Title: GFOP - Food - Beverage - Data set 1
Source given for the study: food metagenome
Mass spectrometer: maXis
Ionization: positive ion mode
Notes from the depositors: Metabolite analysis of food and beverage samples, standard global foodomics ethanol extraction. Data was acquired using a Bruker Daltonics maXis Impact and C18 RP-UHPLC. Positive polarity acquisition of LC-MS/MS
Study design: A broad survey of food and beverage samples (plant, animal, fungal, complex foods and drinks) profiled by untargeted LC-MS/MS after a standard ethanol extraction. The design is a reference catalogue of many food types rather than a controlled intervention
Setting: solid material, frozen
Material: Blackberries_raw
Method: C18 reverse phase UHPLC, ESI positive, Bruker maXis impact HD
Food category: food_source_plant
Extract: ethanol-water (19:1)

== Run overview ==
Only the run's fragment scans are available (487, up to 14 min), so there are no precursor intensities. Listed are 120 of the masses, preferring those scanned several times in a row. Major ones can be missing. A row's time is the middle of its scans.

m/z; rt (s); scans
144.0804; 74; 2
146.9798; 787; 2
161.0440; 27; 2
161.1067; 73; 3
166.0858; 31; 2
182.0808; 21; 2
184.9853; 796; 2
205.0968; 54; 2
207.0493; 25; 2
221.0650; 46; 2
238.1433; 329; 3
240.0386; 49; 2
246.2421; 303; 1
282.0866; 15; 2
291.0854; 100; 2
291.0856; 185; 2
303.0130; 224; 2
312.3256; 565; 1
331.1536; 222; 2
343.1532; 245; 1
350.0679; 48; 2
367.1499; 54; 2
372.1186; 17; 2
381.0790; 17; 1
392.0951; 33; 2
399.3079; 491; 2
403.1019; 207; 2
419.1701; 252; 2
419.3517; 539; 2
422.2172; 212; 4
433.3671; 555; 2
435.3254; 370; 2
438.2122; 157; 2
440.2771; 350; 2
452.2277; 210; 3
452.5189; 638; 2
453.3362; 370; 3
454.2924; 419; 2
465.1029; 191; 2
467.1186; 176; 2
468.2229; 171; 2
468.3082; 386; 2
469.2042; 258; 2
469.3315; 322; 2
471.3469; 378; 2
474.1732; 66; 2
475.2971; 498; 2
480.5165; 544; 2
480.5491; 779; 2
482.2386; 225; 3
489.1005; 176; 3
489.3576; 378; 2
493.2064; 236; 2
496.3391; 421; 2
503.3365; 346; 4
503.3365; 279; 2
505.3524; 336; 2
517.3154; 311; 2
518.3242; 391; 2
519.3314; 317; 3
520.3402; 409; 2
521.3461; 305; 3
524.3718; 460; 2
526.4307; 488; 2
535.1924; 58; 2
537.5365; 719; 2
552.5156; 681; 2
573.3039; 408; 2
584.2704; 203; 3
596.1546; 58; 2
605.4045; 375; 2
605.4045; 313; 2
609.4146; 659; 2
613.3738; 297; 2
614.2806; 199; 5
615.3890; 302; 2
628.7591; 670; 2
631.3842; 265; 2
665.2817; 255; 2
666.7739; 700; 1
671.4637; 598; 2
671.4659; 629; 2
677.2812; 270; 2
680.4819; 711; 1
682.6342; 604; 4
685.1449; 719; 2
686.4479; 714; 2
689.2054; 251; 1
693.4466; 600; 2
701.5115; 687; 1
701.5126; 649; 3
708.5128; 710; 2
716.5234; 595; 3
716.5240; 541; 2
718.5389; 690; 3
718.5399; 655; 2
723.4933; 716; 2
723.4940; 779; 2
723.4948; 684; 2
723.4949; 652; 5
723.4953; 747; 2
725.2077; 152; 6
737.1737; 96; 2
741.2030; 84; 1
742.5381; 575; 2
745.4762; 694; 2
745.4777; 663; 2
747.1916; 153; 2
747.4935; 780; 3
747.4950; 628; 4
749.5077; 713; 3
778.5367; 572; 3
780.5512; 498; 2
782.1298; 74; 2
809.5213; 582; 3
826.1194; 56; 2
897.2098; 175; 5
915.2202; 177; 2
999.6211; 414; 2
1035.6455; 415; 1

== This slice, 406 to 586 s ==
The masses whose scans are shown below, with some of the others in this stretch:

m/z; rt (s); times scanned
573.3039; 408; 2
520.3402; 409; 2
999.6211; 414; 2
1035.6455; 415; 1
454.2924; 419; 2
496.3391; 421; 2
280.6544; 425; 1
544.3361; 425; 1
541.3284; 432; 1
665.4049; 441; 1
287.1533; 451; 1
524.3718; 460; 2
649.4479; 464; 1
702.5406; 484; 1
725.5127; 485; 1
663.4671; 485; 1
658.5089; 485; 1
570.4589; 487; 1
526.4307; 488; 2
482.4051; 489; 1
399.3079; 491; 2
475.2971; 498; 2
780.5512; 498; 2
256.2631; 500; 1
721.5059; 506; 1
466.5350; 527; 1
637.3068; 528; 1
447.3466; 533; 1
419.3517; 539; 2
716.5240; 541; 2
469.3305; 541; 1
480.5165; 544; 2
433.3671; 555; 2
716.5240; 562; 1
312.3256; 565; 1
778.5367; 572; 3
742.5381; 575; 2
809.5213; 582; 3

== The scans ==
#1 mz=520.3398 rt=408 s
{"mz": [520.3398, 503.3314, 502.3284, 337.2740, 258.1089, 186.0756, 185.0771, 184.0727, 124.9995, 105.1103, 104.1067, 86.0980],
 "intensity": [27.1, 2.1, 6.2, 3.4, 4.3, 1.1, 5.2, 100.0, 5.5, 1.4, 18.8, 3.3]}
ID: [M+H]+ of LPC 18:2, C26H50NO7P (rule-based lipid annotation). Double-bond position and branching are not determined.
Peak assignments: 104.1067: C5H14NO+; 124.9995: C2H6O4P+; 184.0727: C5H15NO4P+; 258.1089: C8H21NO6P+; 502.3284: C26H49NO6P+; 520.3398: C26H51NO7P+ (precursor)

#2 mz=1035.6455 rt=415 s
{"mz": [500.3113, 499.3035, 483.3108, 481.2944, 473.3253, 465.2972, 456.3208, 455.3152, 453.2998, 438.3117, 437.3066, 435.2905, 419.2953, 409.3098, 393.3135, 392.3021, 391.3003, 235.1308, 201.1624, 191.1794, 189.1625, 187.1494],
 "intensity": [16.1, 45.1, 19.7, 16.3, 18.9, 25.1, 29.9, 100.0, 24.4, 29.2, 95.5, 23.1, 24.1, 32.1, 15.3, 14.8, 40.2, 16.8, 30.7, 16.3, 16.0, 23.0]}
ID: Best ion formula, uncertain: C52H97N2O14P2+. This ion alone may not settle the call.
Peak assignments: 189.1625: C14H21+; 191.1794: C14H23+; 201.1624: C15H21+; 500.3113: C26H47NO6P+

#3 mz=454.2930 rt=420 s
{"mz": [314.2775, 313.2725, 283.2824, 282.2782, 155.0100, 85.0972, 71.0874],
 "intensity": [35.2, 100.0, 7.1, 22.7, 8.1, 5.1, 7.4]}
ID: lysophosphatidylethanolamine; LPE 16:0; C21H44NO7P; [M+H]+. Branching and the place of the chain on the backbone are not determined.
Peak assignments: 155.0100: C3H8O5P+; 282.2782: C18H36NO+; 313.2725: C19H37O3+

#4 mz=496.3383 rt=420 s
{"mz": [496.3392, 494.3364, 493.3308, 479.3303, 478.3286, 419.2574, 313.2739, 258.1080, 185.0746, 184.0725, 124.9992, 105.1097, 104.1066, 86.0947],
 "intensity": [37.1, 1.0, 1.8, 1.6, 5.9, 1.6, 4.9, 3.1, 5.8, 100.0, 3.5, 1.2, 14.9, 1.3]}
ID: LPC 16:0, C24H50NO7P, [M+H]+; lysophosphatidylcholine by its class-specific fragments. Branching and the place of the chain on the backbone are not determined.
Peak assignments: 104.1066: C5H14NO+; 184.0725: C5H15NO4P+; 313.2739: C19H37O3+; 478.3286: C24H49NO6P+

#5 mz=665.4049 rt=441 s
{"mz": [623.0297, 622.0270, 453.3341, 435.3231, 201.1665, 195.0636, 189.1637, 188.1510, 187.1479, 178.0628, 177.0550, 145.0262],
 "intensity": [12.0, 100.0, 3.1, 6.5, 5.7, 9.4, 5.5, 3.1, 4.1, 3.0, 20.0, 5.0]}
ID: The ion is C40H57O8+. This scan alone may not settle the call. Much of the strong signal is not assigned to this ion.

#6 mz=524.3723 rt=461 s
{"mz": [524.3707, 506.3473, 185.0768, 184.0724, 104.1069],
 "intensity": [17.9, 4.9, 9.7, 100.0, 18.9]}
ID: The ion is C26H55NO7P+. Class: Glycerophospholipids.
Peak assignments: 104.1069: C5H14NO+; 184.0724: C5H15NO4P+; 524.3707: C26H55NO7P+ (precursor)

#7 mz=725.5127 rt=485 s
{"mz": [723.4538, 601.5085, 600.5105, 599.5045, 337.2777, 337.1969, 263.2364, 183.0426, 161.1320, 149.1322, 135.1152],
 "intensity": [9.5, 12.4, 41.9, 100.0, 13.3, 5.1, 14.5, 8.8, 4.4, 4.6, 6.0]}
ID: Ion C41H74O8P+, likely [M+H]+ of C41H73O8P; structure open.
Peak assignments: 149.1322: C11H17+; 161.1320: C12H17+; 183.0426: C5H12O5P+; 263.2364: C18H31O+; 337.1969: C26H25+; 599.5045: C39H67O4+

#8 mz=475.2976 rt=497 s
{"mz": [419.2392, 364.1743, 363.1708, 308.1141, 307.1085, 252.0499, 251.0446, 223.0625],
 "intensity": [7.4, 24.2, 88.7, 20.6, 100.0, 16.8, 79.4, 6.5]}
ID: Ion C28H44O4P+, likely [M+H]+ of C28H43O4P; structure open. Class: Organic phosphoric acids and derivatives.
Peak assignments: 307.1085: C16H20O4P+; 363.1708: C20H28O4P+

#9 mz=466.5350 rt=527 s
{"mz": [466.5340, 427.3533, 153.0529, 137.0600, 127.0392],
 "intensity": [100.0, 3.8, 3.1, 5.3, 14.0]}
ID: Best ion formula, uncertain: C32H68N+.

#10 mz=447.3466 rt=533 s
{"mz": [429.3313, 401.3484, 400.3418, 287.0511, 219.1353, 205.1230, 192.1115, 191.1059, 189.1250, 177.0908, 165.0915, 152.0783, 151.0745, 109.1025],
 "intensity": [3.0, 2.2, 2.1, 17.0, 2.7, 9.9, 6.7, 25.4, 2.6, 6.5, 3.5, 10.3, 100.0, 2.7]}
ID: [M+H]+ of C28H46O4; a weak lead is 13'-Carboxy-gamma-tocopherol, Cc1c(O)cc2c(c1C)OC(C)(CCCC(C)CCCC(C)CCCC(C)C(=O)O)CC2 or something close to it.
Peak assignments: 151.0745: C9H11O2+; 177.0908: C11H13O2+; 191.1059: C12H15O2+; 205.1230: C13H17O2+

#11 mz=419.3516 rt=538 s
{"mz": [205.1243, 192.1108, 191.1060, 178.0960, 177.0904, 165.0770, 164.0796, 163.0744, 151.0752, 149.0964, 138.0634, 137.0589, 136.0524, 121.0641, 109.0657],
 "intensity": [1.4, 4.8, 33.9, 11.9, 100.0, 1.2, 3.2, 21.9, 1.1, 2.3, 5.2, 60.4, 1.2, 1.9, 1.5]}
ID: Ion C27H47O3+, likely [M+H]+ of C27H46O3; structure open. Class: Prenol lipids.
Candidates for C27H46O3 [M+H]+, with the chance of each: 0.49 Cc1cc(O)cc2c1OC(C)(CCCC(C)CCCC(C)CCCC(C)CO)CC2; 0.51 none of these
Peak assignments: 137.0589: C8H9O2+; 163.0744: C10H11O2+; 177.0904: C11H13O2+; 191.1060: C12H15O2+

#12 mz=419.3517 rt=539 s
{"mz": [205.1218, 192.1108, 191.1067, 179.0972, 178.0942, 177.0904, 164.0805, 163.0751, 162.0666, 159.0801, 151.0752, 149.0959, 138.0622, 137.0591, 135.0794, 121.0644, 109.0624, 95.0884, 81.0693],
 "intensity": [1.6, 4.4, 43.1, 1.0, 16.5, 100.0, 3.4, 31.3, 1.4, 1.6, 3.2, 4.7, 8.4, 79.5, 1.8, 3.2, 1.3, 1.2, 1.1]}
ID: Ion C27H47O3+, likely [M+H]+ of C27H46O3; structure open. Class: Prenol lipids.
Candidates for C27H46O3 [M+H]+, with the chance of each: 0.49 Cc1cc(O)cc2c1OC(C)(CCCC(C)CCCC(C)CCCC(C)CO)CC2; 0.51 none of these
Peak assignments: 137.0591: C8H9O2+; 149.0959: C10H13O+; 163.0751: C10H11O2+; 177.0904: C11H13O2+; 191.1067: C12H15O2+

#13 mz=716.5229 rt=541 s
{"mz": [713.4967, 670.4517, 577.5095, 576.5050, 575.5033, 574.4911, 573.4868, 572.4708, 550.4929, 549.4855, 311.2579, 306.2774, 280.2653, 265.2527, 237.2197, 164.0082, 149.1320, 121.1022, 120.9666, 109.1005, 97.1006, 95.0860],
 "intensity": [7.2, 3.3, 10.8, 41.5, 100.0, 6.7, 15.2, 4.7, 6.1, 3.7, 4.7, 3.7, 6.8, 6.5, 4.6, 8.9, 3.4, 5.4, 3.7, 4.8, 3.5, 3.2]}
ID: Lipid: PE 34:2 (C39H74NO8P, [M+H]+). Only the total of carbons and double bonds is known.
Peak assignments: 109.1005: C8H13+; 237.2197: C16H29O+; 265.2527: C18H33O+; 311.2579: C19H35O3+; 550.4929: C31H69NO4P+; 573.4868: C37H65O4+; 575.5033: C37H67O4+

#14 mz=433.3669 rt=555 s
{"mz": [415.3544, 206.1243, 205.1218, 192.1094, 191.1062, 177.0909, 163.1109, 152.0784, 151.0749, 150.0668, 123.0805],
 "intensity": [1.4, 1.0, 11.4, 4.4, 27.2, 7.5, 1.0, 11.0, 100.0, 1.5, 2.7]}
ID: Ion C28H49O3+, likely [M+H]+ of C28H48O3; structure open. Class: Prenol lipids.
Peak assignments: 151.0749: C9H11O2+; 177.0909: C11H13O2+; 191.1062: C12H15O2+; 205.1218: C13H17O2+

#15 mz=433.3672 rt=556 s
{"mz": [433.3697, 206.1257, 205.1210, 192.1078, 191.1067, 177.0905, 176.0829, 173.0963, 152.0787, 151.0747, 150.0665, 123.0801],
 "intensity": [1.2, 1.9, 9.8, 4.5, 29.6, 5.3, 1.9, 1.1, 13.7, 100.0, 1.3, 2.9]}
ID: Ion C28H49O3+, likely [M+H]+ of C28H48O3; structure open.
Peak assignments: 151.0747: C9H11O2+; 177.0905: C11H13O2+; 191.1067: C12H15O2+; 205.1210: C13H17O2+; 433.3697: C28H49O3+ (precursor)

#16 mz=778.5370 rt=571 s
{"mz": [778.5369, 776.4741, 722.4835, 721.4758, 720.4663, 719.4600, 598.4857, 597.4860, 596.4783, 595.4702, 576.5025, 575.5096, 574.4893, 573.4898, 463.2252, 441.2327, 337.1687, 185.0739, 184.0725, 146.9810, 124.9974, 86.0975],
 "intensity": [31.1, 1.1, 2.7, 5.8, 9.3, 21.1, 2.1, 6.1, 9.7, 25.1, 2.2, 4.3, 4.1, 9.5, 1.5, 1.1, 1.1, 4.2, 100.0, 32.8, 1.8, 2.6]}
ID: [M+H]+ of PC 36:6, C44H76NO8P.
Peak assignments: 184.0725: C5H15NO4P+; 719.4600: C41H68O8P+; 721.4758: C41H70O8P+; 778.5369: C44H77NO8P+ (precursor)

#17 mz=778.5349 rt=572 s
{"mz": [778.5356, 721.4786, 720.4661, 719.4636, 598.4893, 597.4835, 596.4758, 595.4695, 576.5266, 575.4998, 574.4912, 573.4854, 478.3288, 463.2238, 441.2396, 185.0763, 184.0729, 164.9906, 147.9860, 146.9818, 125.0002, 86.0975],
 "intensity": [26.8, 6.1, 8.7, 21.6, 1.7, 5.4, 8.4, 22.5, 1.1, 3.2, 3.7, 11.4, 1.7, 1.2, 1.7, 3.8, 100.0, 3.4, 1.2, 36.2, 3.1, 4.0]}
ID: [M+H]+ of PC 36:6, C44H76NO8P.
Peak assignments: 184.0729: C5H15NO4P+; 573.4854: C37H65O4+; 719.4636: C41H68O8P+; 721.4786: C41H70O8P+; 778.5356: C44H77NO8P+ (precursor)

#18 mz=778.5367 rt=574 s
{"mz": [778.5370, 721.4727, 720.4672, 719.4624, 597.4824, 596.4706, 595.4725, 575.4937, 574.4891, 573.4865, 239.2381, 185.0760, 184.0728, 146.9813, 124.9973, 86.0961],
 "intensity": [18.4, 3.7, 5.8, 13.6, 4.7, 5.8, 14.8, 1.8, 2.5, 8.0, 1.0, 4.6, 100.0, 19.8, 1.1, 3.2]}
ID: [M+H]+ of PC 36:6, C44H76NO8P.
Peak assignments: 184.0728: C5H15NO4P+; 573.4865: C37H65O4+; 719.4624: C41H68O8P+; 778.5370: C44H77NO8P+ (precursor)

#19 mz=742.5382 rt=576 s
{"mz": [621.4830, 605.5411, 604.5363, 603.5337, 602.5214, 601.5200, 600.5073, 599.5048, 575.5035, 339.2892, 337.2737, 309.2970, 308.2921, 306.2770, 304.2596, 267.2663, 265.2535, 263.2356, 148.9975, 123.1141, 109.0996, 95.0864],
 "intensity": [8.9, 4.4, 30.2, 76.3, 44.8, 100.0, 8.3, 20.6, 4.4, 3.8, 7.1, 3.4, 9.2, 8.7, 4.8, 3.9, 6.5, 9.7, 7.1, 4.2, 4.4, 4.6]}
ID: phosphatidylethanolamine; PE 36:3; C41H76NO8P; [M+H]+.
Peak assignments: 95.0864: C7H11+; 263.2356: C18H31O+; 265.2535: C18H33O+; 306.2770: C20H36NO+; 337.2737: C21H37O3+; 575.5035: C37H67O4+; 599.5048: C39H67O4+; 601.5200: C39H69O4+; 603.5337: C39H71O4+; 621.4830: C34H70O7P+

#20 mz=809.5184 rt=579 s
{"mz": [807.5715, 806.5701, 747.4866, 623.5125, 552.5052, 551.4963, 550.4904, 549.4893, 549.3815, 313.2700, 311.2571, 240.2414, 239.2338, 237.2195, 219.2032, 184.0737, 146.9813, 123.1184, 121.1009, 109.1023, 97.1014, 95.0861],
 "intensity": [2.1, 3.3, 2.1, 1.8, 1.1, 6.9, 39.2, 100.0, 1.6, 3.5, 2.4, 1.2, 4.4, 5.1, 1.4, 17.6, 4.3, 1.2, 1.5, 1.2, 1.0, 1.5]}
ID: Ion C41H78O13P+, likely [M+H]+ of C41H77O13P; structure open. Class: Glycerophospholipids.
Peak assignments: 549.4893: C35H65O4+

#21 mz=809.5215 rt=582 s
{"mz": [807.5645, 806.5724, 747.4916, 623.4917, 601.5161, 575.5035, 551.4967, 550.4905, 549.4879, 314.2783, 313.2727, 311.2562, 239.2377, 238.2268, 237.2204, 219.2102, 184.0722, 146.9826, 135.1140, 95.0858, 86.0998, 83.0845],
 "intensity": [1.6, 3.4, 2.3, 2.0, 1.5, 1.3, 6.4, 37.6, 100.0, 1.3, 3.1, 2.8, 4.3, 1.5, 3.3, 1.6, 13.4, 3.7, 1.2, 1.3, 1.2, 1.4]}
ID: Ion C41H78O13P+, likely [M+H]+ of C41H77O13P; structure open. Class: Glycerophospholipids.
Peak assignments: 239.2377: C16H31O+; 549.4879: C35H65O4+

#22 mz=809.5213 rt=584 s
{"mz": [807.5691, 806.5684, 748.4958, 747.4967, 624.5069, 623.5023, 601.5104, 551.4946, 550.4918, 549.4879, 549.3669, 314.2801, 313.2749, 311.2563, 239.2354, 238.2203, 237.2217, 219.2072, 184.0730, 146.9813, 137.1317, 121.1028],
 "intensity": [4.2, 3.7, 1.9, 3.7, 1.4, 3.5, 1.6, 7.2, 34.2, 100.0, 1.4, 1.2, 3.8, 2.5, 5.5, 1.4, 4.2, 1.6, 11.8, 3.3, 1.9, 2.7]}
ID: Ion C41H78O13P+, likely [M+H]+ of C41H77O13P; structure open. Class: Glycerophospholipids.
Peak assignments: 237.2217: C16H29O+; 239.2354: C16H31O+; 549.4879: C35H65O4+

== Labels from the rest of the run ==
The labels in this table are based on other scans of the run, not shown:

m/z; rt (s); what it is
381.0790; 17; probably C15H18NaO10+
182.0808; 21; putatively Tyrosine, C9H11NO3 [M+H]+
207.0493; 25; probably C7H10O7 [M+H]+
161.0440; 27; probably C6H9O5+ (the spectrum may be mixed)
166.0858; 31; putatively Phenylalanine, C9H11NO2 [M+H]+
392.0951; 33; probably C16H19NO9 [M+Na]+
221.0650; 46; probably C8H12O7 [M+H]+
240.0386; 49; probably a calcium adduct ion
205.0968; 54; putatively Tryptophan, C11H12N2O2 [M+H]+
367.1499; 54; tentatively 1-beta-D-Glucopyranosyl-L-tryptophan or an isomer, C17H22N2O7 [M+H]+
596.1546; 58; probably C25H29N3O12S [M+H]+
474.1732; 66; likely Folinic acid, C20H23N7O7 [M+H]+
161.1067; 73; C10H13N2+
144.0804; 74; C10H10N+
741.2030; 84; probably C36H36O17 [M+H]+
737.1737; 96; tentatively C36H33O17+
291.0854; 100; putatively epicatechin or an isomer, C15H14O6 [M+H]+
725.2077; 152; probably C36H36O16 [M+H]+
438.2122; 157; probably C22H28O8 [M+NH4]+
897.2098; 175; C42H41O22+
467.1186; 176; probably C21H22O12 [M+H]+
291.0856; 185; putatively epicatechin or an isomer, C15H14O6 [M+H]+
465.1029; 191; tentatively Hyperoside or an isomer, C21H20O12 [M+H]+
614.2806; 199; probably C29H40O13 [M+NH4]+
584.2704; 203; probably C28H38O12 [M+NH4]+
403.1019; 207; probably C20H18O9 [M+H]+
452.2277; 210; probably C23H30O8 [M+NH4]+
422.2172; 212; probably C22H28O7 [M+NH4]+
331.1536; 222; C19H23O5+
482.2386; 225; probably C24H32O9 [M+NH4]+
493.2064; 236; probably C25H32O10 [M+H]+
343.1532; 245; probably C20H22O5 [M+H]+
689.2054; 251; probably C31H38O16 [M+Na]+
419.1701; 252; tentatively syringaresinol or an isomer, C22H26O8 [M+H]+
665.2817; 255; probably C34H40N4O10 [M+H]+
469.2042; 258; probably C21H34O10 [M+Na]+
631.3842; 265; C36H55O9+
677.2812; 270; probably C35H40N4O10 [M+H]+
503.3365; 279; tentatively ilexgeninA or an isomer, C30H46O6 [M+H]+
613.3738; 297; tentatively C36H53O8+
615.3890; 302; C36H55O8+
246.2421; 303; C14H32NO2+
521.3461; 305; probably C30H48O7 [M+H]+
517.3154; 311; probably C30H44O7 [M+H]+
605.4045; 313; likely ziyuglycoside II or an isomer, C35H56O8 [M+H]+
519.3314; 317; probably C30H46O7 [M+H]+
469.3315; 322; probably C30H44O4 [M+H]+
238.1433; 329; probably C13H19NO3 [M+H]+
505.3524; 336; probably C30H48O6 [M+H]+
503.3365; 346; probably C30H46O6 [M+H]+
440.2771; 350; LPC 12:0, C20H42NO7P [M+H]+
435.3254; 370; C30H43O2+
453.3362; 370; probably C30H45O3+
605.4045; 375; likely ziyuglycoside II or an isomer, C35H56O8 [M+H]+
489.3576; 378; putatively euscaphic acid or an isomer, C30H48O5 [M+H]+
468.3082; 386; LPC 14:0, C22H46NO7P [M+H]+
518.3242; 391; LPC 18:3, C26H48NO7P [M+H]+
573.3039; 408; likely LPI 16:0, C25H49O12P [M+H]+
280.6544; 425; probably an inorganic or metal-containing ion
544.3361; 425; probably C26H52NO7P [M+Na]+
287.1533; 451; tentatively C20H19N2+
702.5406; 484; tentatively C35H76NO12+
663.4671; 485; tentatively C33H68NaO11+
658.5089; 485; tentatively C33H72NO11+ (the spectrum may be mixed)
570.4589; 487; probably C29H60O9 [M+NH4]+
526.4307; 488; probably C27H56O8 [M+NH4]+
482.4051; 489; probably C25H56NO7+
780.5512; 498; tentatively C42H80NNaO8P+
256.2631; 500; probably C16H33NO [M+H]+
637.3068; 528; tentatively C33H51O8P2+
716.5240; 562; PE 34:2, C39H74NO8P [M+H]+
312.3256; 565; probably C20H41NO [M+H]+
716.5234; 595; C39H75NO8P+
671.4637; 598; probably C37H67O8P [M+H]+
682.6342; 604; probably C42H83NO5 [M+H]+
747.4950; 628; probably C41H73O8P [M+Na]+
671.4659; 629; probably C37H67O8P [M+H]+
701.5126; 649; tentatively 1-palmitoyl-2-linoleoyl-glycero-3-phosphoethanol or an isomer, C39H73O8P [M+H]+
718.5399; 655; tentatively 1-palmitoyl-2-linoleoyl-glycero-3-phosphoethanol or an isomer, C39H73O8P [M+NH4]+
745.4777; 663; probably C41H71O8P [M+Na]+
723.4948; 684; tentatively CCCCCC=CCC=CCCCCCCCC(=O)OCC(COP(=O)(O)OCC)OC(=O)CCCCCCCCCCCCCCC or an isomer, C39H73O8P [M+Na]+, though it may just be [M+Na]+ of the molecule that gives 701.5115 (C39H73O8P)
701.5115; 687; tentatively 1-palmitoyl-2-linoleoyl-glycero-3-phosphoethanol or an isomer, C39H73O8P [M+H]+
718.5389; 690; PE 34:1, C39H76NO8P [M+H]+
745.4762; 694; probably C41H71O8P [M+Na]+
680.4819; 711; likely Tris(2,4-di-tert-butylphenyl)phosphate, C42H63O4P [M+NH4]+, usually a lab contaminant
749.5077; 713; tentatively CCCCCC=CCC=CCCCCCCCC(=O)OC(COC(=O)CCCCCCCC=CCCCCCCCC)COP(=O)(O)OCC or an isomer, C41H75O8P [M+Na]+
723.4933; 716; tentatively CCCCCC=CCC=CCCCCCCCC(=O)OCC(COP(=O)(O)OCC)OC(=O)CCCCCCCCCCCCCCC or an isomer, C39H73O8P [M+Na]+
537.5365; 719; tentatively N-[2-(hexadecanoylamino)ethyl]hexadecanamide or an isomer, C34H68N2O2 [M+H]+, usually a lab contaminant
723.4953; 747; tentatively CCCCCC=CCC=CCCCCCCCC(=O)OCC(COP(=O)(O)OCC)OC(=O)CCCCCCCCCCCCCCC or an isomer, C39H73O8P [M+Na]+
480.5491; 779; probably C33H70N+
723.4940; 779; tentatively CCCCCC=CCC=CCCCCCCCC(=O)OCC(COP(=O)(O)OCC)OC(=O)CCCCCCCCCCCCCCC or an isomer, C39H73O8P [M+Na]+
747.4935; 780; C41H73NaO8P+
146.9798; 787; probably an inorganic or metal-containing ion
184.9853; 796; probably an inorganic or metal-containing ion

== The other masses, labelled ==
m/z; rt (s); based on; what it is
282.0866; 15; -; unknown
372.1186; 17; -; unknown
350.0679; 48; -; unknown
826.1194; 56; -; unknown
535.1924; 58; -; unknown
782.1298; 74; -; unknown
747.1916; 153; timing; probably [M+Na]+ of the molecule that gives 725.2077 (C36H36O16)
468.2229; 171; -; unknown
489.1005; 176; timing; probably [M+Na]+ of the molecule that gives 467.1186 (C21H22O12)
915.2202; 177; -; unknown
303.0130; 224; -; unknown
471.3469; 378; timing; probably [M+H-H2O]+ of the molecule that gives 489.3576 (putatively euscaphic acid or an isomer)
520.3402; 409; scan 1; LPC 18:2, C26H50NO7P [M+H]+
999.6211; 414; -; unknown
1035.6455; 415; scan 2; tentatively C52H97N2O14P2+
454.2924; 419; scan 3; LPE 16:0, C21H44NO7P [M+H]+
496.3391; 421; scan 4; LPC 16:0, C24H50NO7P [M+H]+
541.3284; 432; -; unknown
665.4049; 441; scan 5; probably C40H57O8+ (the spectrum may be mixed)
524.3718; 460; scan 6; C26H55NO7P+
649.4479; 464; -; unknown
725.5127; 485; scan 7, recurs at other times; probably C41H73O8P [M+H]+ (perhaps background, or a peak's tail)
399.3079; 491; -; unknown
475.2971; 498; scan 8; probably C28H43O4P [M+H]+
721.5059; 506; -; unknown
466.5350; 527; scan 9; tentatively C32H68N+
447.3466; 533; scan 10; tentatively 13'-Carboxy-gamma-tocopherol or an isomer, C28H46O4 [M+H]+
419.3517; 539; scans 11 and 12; probably C27H46O3 [M+H]+
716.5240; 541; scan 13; PE 34:2, C39H74NO8P [M+H]+
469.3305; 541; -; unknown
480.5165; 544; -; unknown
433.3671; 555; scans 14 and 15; probably C28H48O3 [M+H]+
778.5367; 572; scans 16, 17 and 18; PC 36:6, C44H76NO8P [M+H]+
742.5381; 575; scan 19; PE 36:3, C41H76NO8P [M+H]+
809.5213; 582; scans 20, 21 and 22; probably C41H77O13P [M+H]+
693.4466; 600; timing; probably [M+Na]+ of the molecule that gives 671.4637 (C37H67O8P)
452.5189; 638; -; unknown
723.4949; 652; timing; probably [M+Na]+ of the molecule that gives 701.5126 (C39H73O8P)
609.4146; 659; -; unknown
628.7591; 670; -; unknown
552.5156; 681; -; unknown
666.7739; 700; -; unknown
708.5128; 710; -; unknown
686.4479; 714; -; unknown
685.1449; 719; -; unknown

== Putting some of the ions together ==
- At 152 s, 2 masses probably come from one molecule, C36H36O16: 725.2077 [M+H]+ and 747.1916 [M+Na]+.
- At 176 s, 2 masses probably come from one molecule, C21H22O12: 467.1186 [M+H]+ and 489.1005 [M+Na]+.
- At 378 s, 2 masses probably come from one molecule, putatively euscaphic acid or an isomer (C30H48O5): 489.3576 [M+H]+ and 471.3469 [M+H-H2O]+.
- At 598 s, 2 masses probably come from one molecule, C37H67O8P: 671.4637 [M+H]+ and 693.4466 [M+Na]+.
- At 649 s, 2 masses probably come from one molecule, tentatively 1-palmitoyl-2-linoleoyl-glycero-3-phosphoethanol or an isomer (C39H73O8P): 701.5126 [M+H]+ and 723.4949 [M+Na]+.